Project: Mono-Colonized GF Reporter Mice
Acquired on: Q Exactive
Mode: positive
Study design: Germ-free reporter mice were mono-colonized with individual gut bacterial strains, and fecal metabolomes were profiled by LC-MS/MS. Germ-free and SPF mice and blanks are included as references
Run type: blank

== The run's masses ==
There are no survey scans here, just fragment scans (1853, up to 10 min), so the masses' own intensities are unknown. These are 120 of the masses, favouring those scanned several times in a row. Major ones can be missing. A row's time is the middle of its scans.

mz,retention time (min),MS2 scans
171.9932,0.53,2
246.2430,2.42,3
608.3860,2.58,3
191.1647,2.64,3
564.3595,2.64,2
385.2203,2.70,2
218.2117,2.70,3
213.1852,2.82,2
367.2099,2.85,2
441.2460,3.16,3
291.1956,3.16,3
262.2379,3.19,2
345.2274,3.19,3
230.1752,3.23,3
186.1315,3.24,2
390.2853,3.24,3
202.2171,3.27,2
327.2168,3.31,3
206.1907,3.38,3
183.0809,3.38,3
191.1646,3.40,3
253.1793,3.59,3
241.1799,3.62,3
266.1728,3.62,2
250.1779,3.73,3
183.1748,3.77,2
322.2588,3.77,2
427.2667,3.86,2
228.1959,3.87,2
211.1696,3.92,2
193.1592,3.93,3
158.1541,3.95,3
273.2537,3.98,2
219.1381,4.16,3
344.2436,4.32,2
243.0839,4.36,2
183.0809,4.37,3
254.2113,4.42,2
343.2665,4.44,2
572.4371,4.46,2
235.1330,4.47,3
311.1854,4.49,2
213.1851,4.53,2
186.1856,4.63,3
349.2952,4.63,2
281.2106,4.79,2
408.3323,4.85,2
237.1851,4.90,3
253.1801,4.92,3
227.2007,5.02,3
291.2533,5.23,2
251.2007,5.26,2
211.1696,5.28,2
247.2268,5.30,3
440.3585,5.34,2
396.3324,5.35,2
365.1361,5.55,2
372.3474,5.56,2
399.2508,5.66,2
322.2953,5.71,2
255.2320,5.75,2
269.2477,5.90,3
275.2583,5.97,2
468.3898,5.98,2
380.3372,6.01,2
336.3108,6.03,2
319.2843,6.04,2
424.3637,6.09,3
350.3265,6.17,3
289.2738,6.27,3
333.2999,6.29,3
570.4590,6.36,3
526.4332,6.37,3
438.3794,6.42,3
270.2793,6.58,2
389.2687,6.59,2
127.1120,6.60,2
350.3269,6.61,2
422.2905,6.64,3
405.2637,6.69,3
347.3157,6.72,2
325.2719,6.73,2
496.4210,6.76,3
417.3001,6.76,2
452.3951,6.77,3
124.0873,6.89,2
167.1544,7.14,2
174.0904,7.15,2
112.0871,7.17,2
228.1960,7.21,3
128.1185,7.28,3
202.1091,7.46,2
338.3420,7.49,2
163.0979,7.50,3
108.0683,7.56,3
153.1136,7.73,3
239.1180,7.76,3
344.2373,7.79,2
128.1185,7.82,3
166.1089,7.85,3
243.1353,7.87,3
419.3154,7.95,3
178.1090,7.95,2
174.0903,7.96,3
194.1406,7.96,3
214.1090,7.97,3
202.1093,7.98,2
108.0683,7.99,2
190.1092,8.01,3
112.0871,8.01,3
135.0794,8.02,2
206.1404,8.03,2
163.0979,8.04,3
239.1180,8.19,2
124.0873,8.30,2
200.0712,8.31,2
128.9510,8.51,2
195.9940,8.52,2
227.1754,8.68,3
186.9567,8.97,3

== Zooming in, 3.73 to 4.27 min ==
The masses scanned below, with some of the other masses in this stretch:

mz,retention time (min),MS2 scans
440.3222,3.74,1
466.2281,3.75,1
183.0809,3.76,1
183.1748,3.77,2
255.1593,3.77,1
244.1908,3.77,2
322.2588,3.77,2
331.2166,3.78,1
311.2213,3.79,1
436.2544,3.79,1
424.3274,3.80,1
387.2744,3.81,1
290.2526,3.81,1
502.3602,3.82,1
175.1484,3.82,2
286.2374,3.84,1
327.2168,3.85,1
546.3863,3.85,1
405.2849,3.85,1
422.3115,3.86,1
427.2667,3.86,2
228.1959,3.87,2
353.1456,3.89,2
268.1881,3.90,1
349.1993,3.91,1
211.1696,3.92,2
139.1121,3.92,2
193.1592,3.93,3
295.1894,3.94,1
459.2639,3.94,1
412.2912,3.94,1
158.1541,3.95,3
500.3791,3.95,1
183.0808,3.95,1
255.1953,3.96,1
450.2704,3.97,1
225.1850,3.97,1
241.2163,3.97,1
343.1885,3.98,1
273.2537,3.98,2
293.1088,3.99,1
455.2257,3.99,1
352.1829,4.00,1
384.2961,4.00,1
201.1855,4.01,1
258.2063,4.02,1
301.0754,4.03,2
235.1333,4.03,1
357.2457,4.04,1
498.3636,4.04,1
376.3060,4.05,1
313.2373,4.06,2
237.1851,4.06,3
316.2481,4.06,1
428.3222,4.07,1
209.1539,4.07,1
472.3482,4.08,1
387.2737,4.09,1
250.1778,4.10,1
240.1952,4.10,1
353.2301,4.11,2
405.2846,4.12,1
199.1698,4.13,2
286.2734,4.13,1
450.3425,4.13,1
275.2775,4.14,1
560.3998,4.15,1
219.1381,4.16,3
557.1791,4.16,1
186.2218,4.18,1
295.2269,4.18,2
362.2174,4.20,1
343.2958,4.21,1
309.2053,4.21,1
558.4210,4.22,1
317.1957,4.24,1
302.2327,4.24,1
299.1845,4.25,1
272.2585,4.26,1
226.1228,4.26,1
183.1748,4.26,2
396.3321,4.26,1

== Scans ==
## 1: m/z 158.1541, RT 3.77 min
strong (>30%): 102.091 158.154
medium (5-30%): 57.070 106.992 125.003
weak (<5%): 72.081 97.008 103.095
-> The ion is C9H20NO+. Estimated probability 1.00.
Fragment ions: 158.154: C9H20NO+ precursor | 102.091: C5H12NO+ (C4H8 lost) | 72.081: C4H10N+ (C5H10O lost) | 57.070: C4H9+

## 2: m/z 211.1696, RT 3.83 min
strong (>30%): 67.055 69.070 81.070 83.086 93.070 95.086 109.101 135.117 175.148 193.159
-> The ion is C13H23O2+. Estimated probability 1.00.
Fragment ions: 193.159: C13H21O+ (H2O lost) | 175.148: C13H19+ (2 H2O lost) | 135.117: C10H15+ (C3H8O2 lost) | 109.101: C8H13+ | 95.086: C7H11+ | 93.070: C7H9+ | 83.086: C6H11+ | 81.070: C6H9+ | 69.070: C5H9+ | 67.055: C5H7+

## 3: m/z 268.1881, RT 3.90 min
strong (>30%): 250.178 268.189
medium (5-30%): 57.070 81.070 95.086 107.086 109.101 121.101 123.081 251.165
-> Ranked ion formulas (unconfirmed): C13H27NNaO3+, score 0.23. Losses from the precursor: H2O to 250.178. Low-mass fragments fit 57.070 C4H9+.

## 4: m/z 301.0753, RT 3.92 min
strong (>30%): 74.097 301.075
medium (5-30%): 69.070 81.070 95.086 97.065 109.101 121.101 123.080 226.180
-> Tentative composition C18H15NaOP+. This ion alone may not settle the call.

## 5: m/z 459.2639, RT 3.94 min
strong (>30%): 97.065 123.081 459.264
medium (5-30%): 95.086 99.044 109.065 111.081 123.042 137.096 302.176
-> Ranked ion formulas (unconfirmed): C29H35N2O3+, score 0.18; C21H39N4O5S+, score 0.08. Low-mass fragments fit 137.096 C9H13O+, 123.081 C8H11O+, 111.081 C7H11O+, 109.065 C7H9O+, 99.044 C5H7O2+, 97.065 C6H9O+, 95.086 C7H11+.

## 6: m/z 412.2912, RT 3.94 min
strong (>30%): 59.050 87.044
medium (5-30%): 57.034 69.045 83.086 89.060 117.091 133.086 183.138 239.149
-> Ranked ion formulas (unconfirmed): C19H42NO8+, score 0.52. Top candidate: [M+NH4]+ of C19H38O8. Assuming C19H42NO8+: assigned ions: 239.149 C10H23O6+, 183.138 C11H19O2+, 133.086 C6H13O3+, 117.091 C6H13O2+, 89.060 C4H9O2+, 87.044 C4H7O2+, 83.086 C6H11+, 59.050 C3H7O+, 57.034 C3H5O+.

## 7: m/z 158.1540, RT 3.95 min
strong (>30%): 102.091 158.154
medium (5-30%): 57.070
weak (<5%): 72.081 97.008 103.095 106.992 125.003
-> The ion is C9H20NO+. Estimated probability 1.00.
Fragment ions: 158.154: C9H20NO+ precursor | 102.091: C5H12NO+ (C4H8 lost) | 72.081: C4H10N+ (C5H10O lost) | 57.070: C4H9+

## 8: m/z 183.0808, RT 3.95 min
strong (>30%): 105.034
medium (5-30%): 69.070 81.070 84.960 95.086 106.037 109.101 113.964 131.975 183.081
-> [M+H]+ of C13H10O, probably Benzophenone, O=C(c1ccccc1)c1ccccc1. Estimated probability 0.89.
Fragment ions: 183.081: C13H11O+ precursor | 105.034: C7H5O+ benzoyl
Candidates for C13H10O [M+H]+, with the chance of each: Benzophenone, O=C(c1ccccc1)c1ccccc1 0.89 | not listed 0.11

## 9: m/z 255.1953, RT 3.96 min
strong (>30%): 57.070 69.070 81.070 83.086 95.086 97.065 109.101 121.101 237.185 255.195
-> The ion is C15H27O3+. Estimated probability 1.00.
Fragment ions: 255.195: C15H27O3+ precursor | 237.185: C15H25O2+ (H2O lost) | 109.101: C8H13+ | 97.065: C6H9O+ | 95.086: C7H11+ | 83.086: C6H11+ | 81.070: C6H9+ | 69.070: C5H9+ | 57.070: C4H9+

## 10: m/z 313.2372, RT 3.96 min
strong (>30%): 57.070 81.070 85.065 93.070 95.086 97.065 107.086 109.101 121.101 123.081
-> The ion is C18H33O4+. Estimated probability 1.00.
Fragment ions: 123.081: C8H11O+ | 109.101: C8H13+ | 107.086: C8H11+ | 97.065: C6H9O+ | 95.086: C7H11+ | 93.070: C7H9+ | 85.065: C5H9O+ | 81.070: C6H9+ | 57.070: C4H9+

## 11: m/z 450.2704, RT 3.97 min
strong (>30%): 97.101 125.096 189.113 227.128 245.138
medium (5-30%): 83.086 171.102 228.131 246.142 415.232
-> Tentative composition C21H40NO9+.
Fragment ions: 415.232: C21H35O8+ (H2O + NH3 lost) | 245.138: C12H21O5+ | 227.128: C12H19O4+ | 189.113: C9H17O4+ | 171.102: C9H15O3+ | 125.096: C8H13O+ | 97.101: C7H13+ | 83.086: C6H11+

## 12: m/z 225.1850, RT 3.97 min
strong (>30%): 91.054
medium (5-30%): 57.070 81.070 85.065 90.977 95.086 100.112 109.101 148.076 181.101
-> The ion is C14H25O2+. Estimated probability 0.99.
Fragment ions: 109.101: C8H13+ | 95.086: C7H11+ | 91.054: C7H7+ | 85.065: C5H9O+ | 81.070: C6H9+ | 57.070: C4H9+

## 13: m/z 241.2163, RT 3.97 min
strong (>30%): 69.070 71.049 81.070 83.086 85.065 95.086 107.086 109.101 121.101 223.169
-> Ion C15H29O2+, likely [M+H]+ of C15H28O2; structure open. Estimated probability 0.92.
Fragment ions: 109.101: C8H13+ | 107.086: C8H11+ | 95.086: C7H11+ | 85.065: C5H9O+ | 83.086: C6H11+ | 81.070: C6H9+ | 71.049: C4H7O+ | 69.070: C5H9+

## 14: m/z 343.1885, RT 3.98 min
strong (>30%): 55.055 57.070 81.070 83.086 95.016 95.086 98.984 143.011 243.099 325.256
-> Tentative composition C14H32O7P+. Estimated probability 0.80.
Fragment ions: 243.099: C8H20O6P+ | 143.011: C2H8O5P+ | 98.984: H4O4P+ | 95.086: C7H11+ | 83.086: C6H11+ | 81.070: C6H9+ | 57.070: C4H9+ | 55.055: C4H7+

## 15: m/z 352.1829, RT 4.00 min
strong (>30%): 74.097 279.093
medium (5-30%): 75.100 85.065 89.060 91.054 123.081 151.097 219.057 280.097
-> Low-mass fragments fit 151.097 C6H15O4+, 123.081 C8H11O+, 91.054 C7H7+, 89.060 C4H9O2+, 85.065 C5H9O+, 74.097 C4H12N+.

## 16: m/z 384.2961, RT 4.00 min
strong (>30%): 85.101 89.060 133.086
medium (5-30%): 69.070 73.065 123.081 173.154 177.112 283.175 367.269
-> Ion C18H42NO7+, likely [M+NH4]+ of C18H38O7; structure open. Estimated probability 0.99. Likely class: Organooxygen compounds.
Fragment ions: 367.269: C18H39O7+ (NH3 lost) | 283.175: C12H27O7+ | 177.112: C8H17O4+ | 173.154: C10H21O2+ | 133.086: C6H13O3+ | 123.081: C8H11O+ | 89.060: C4H9O2+ | 85.101: C6H13+ | 73.065: C4H9O+ | 69.070: C5H9+
Candidates for C18H38O7 [M+NH4]+, with the chance of each: CCC(C)CCOCCOCCOCCOCCOCCOCCO 0.14 | CCCCCCOCCOCCOCCOCCOCCOCCO 0.05 | CC(C)CCCOCCOCCOCCOCCOCCOCCO (in silico) 0.03 | not listed 0.78

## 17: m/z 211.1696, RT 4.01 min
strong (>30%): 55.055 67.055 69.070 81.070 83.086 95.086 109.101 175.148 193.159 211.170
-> The ion is C13H23O2+. Estimated probability 1.00.
Fragment ions: 211.170: C13H23O2+ precursor | 193.159: C13H21O+ (H2O lost) | 175.148: C13H19+ (2 H2O lost) | 109.101: C8H13+ | 95.086: C7H11+ | 83.086: C6H11+ | 81.070: C6H9+ | 69.070: C5H9+ | 67.055: C5H7+ | 55.055: C4H7+

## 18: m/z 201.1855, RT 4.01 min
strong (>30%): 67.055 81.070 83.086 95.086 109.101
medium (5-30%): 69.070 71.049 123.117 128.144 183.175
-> The ion is C12H25O2+. Estimated probability 1.00.
Fragment ions: 183.175: C12H23O+ (H2O lost) | 123.117: C9H15+ | 109.101: C8H13+ | 95.086: C7H11+ | 83.086: C6H11+ | 81.070: C6H9+ | 71.049: C4H7O+ | 69.070: C5H9+ | 67.055: C5H7+

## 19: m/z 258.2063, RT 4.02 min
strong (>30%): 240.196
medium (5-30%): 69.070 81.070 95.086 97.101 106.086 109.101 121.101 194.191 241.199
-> Ion C14H28NO3+, likely [M+H]+ of C14H27NO3; structure open. Estimated probability 0.95.
Fragment ions: 240.196: C14H26NO2+ (H2O lost) | 194.191: C13H24N+ (CH2O2 + H2O lost) | 109.101: C8H13+ | 106.086: C4H12NO2+ | 97.101: C7H13+ | 95.086: C7H11+ | 81.070: C6H9+ | 69.070: C5H9+
Candidates for C14H27NO3 [M+H]+, with the chance of each: 14-amino-14-oxotetradecanoic acid, NC(=O)CCCCCCCCCCCCC(=O)O (in silico) 0.12 | 14-amino-7-oxotetradecanoic acid, NCCCCCCCC(=O)CCCCCC(=O)O 0.06 | not listed 0.82

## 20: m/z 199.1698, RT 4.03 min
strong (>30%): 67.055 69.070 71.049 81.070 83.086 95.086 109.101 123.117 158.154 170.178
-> The ion is C12H23O2+. Estimated probability 1.00.
Fragment ions: 123.117: C9H15+ (C3H8O2 lost) | 109.101: C8H13+ (C4H10O2 lost) | 95.086: C7H11+ | 83.086: C6H11+ | 81.070: C6H9+ | 71.049: C4H7O+ | 69.070: C5H9+ | 67.055: C5H7+

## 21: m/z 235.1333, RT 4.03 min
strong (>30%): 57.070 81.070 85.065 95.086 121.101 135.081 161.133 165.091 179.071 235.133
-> The ion is C14H19O3+. Estimated probability 0.98.
Fragment ions: 235.133: C14H19O3+ precursor | 179.071: C10H11O3+ (C4H8 lost) | 165.091: C10H13O2+ (C4H6O lost) | 161.133: C12H17+ (C2H2O3 lost) | 135.081: C9H11O+ | 95.086: C7H11+ | 85.065: C5H9O+ | 81.070: C6H9+ | 57.070: C4H9+

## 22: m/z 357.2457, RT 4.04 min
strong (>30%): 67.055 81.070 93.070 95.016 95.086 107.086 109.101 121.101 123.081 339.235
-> Losses from the precursor: H2O to 339.235. Low-mass fragments fit 123.081 C8H11O+, 109.101 C8H13+, 107.086 C8H11+, 95.086 C7H11+, 93.070 C7H9+, 81.070 C6H9+, 67.055 C5H7+.

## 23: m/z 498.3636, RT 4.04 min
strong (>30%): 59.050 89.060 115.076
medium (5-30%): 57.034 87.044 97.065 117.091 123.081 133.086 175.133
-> Ion C24H52NO9+, likely [M+NH4]+ of C24H48O9; structure open. Estimated probability 0.77.
Fragment ions: 175.133: C9H19O3+ | 133.086: C6H13O3+ | 123.081: C8H11O+ | 117.091: C6H13O2+ | 115.076: C6H11O2+ | 97.065: C6H9O+ | 89.060: C4H9O2+ | 87.044: C4H7O2+ | 59.050: C3H7O+ | 57.034: C3H5O+

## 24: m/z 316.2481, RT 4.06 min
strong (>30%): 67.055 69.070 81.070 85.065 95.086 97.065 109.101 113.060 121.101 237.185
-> Tentative composition C17H34NO4+. Estimated probability 0.89.
Fragment ions: 237.185: C15H25O2+ | 113.060: C6H9O2+ | 109.101: C8H13+ | 97.065: C6H9O+ | 95.086: C7H11+ | 85.065: C5H9O+ | 81.070: C6H9+ | 69.070: C5H9+ | 67.055: C5H7+

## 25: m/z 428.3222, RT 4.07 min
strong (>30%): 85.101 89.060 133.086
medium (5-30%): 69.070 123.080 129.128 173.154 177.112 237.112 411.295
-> Ion C20H46NO8+, likely [M+NH4]+ of C20H42O8; structure open. Estimated probability 0.99.
Fragment ions: 411.295: C20H43O8+ (NH3 lost) | 177.112: C8H17O4+ | 173.154: C10H21O2+ | 133.086: C6H13O3+ | 129.128: C8H17O+ | 123.080: C8H11O+ | 89.060: C4H9O2+ | 85.101: C6H13+ | 69.070: C5H9+

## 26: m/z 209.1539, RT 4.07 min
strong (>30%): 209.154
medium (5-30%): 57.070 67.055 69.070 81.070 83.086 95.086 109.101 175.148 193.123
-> Ion C13H21O2+, likely [M+H]+ of C13H20O2; structure open. Estimated probability 0.88.
Fragment ions: 209.154: C13H21O2+ precursor | 193.123: C12H17O2+ (CH4 lost) | 109.101: C8H13+ | 95.086: C7H11+ | 83.086: C6H11+ | 81.070: C6H9+ | 69.070: C5H9+ | 67.055: C5H7+ | 57.070: C4H9+

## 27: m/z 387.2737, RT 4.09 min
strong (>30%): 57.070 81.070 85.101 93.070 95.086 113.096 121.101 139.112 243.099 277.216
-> The ion is C21H39O6+. Estimated probability 0.97.
Fragment ions: 277.216: C18H29O2+ | 139.112: C9H15O+ | 113.096: C7H13O+ | 95.086: C7H11+ | 93.070: C7H9+ | 85.101: C6H13+ | 81.070: C6H9+ | 57.070: C4H9+

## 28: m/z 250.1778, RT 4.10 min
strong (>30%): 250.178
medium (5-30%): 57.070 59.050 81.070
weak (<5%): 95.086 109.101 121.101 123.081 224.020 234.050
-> The ion is C13H25NNaO2+. This ion alone may not settle the call. Estimated probability 0.98.
Fragment ions: 250.178: C13H25NNaO2+ precursor | 123.081: C8H11O+ | 109.101: C8H13+ | 95.086: C7H11+ | 81.070: C6H9+ | 59.050: C3H7O+ | 57.070: C4H9+

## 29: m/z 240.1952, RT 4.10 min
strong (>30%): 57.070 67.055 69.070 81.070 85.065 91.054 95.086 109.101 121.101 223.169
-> The ion is C14H26NO2+. Estimated probability 0.99.
Fragment ions: 223.169: C14H23O2+ (NH3 lost) | 109.101: C8H13+ | 95.086: C7H11+ | 91.054: C7H7+ | 85.065: C5H9O+ | 81.070: C6H9+ | 69.070: C5H9+ | 67.055: C5H7+ | 57.070: C4H9+

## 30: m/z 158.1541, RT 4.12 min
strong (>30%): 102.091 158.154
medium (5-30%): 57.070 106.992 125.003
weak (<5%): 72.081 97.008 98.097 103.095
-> The ion is C9H20NO+. Estimated probability 1.00.
Fragment ions: 158.154: C9H20NO+ precursor | 102.091: C5H12NO+ (C4H8 lost) | 98.097: C6H12N+ (C3H8O lost) | 72.081: C4H10N+ (C5H10O lost) | 57.070: C4H9+

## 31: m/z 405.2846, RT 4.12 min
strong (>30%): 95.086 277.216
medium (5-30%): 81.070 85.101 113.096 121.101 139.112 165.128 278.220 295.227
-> Tentatively the lipid MG 18:1;O3 (C21H40O7, [M+H]+). Estimated probability 0.53.
Fragment ions: 295.227: C18H31O3+ | 277.216: C18H29O2+ | 165.128: C11H17O+ | 139.112: C9H15O+ | 113.096: C7H13O+ | 95.086: C7H11+ | 85.101: C6H13+ | 81.070: C6H9+

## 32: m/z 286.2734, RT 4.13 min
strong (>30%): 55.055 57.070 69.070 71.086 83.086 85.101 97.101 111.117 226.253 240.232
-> The ion is C17H36NO2+. Estimated probability 1.00.
Fragment ions: 240.232: C15H30NO+ (C2H6O lost) | 226.253: C15H32N+ (C2H4O2 lost) | 111.117: C8H15+ | 97.101: C7H13+ | 85.101: C6H13+ | 83.086: C6H11+ | 71.086: C5H11+ | 69.070: C5H9+ | 57.070: C4H9+ | 55.055: C4H7+

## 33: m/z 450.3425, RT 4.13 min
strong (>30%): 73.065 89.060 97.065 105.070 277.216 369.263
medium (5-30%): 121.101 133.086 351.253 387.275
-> Ranked ion formulas (unconfirmed): C23H48NO7+, score 0.33. Low-mass fragments fit 133.086 C6H13O3+, 105.070 C8H9+, 97.065 C6H9O+, 89.060 C4H9O2+, 73.065 C4H9O+.

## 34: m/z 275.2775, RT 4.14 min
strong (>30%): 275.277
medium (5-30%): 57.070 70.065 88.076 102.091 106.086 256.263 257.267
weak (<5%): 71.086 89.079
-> Low-mass fragments fit 71.086 C5H11+, 70.065 C4H8N+, 57.070 C4H9+.

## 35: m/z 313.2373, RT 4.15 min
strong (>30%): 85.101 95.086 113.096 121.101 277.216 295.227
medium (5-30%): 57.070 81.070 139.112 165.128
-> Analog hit: FA 18:1;O2 | [M+H-H2O]+ | delta +15.9949 | +O. (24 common, 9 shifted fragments) That gives C18H33O4+. Likely change: an extra oxygen (hydroxylated or oxidized form). The formula is firmer than the structure.
Fragment ions: 295.227: C18H31O3+ (H2O lost) | 277.216: C18H29O2+ (2 H2O lost) | 165.128: C11H17O+ | 139.112: C9H15O+ | 113.096: C7H13O+ | 95.086: C7H11+ | 85.101: C6H13+ | 81.070: C6H9+ | 57.070: C4H9+

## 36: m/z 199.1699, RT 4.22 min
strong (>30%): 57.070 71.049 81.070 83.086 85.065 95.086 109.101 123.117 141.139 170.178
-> The ion is C12H23O2+. Estimated probability 1.00.
Fragment ions: 123.117: C9H15+ (C3H8O2 lost) | 109.101: C8H13+ (C4H10O2 lost) | 95.086: C7H11+ | 85.065: C5H9O+ | 83.086: C6H11+ | 81.070: C6H9+ | 71.049: C4H7O+ | 57.070: C4H9+

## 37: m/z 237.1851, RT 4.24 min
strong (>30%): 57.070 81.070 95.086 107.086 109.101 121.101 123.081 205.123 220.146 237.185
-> The ion is C15H25O2+. Estimated probability 1.00.
Fragment ions: 237.185: C15H25O2+ precursor | 123.081: C8H11O+ | 109.101: C8H13+ | 107.086: C8H11+ | 95.086: C7H11+ | 81.070: C6H9+ | 57.070: C4H9+

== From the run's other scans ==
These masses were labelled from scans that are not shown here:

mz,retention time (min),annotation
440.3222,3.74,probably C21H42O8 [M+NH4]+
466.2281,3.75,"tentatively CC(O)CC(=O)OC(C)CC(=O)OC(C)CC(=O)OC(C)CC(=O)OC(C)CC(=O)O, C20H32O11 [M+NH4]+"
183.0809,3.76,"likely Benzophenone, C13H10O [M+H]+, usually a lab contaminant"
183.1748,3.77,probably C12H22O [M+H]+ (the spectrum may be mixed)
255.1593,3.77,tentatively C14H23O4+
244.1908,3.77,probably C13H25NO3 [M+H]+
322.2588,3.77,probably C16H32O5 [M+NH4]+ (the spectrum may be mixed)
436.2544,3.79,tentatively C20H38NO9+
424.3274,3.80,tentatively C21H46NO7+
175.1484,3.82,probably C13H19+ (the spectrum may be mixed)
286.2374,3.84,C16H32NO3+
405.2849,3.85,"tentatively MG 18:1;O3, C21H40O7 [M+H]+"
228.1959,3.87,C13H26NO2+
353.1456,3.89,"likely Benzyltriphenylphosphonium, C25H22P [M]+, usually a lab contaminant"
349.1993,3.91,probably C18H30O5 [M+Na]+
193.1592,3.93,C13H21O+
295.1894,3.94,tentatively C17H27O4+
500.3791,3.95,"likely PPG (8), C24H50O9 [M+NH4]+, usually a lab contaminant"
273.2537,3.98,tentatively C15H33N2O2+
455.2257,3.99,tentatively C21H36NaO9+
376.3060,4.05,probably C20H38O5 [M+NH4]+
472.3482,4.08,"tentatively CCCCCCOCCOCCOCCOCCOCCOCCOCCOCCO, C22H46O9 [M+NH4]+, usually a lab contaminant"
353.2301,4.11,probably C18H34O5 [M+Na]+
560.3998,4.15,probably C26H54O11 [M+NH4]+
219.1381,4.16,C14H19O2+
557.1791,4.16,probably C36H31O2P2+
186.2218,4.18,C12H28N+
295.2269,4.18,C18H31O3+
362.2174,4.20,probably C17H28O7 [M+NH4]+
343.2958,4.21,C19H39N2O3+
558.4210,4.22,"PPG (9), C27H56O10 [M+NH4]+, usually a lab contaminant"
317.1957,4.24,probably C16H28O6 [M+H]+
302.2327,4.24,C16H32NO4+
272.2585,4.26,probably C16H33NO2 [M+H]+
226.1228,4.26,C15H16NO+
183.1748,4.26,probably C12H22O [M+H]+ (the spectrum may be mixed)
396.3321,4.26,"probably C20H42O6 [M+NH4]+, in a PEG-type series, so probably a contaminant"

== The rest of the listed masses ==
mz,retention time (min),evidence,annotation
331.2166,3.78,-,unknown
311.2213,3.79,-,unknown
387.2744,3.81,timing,probably [M+H-H2O]+ of the molecule that gives 405.2849 (tentatively MG 18:1;O3)
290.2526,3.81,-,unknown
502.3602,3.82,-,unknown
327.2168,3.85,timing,probably [M+H]+ of the molecule that gives 349.1993 (C18H30O5)
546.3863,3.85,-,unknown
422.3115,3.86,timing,probably [M+NH4]+ of the molecule that gives 405.2849 (tentatively MG 18:1;O3)
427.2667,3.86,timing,probably [M+Na]+ of the molecule that gives 405.2849 (tentatively MG 18:1;O3)
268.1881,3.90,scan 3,unknown
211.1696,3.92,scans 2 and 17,C13H23O2+
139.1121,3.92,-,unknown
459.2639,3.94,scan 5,unknown
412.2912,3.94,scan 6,unknown
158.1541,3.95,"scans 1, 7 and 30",C9H20NO+
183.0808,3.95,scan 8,"likely Benzophenone, C13H10O [M+H]+, usually a lab contaminant"
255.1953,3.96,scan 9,C15H27O3+
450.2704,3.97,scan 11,tentatively C21H40NO9+
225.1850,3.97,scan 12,C14H25O2+
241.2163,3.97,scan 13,probably C15H28O2 [M+H]+
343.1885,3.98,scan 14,tentatively C14H32O7P+
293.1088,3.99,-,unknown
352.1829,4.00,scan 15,unknown
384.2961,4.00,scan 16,probably C18H38O7 [M+NH4]+
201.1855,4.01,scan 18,C12H25O2+
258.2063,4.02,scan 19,probably C14H27NO3 [M+H]+
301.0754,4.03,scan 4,tentatively C18H15NaOP+
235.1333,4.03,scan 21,C14H19O3+
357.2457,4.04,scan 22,unknown
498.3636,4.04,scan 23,probably C24H48O9 [M+NH4]+
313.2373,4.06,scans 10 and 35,C18H33O4+
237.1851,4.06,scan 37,C15H25O2+
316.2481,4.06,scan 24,tentatively C17H34NO4+
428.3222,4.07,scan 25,probably C20H42O8 [M+NH4]+
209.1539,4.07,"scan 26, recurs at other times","probably C13H20O2 [M+H]+ (perhaps background, or a peak's tail)"
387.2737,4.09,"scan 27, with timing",probably [M+H-H2O]+ of the molecule that gives 405.2846 (tentatively MG 18:1;O3)
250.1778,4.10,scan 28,probably C13H25NNaO2+
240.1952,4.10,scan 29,C14H26NO2+
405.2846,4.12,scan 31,"tentatively MG 18:1;O3, C21H40O7 [M+H]+"
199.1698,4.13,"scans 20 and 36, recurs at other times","C12H23O2+ (perhaps background, or a peak's tail)"
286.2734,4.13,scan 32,C17H36NO2+
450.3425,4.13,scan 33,unknown
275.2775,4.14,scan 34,unknown
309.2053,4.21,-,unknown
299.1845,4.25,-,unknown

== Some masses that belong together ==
- At 3.85 min, 4 masses probably come from one molecule, tentatively MG 18:1;O3 (C21H40O7): 405.2849 [M+H]+, 427.2667 [M+Na]+, 422.3115 [M+NH4]+ and 387.2744 [M+H-H2O]+.
- At 3.91 min, 2 masses probably come from one molecule, C18H30O5: 349.1993 [M+Na]+ and 327.2168 [M+H]+.
- At 4.12 min, 2 masses probably come from one molecule, tentatively MG 18:1;O3 (C21H40O7): 405.2846 [M+H]+ and 387.2737 [M+H-H2O]+.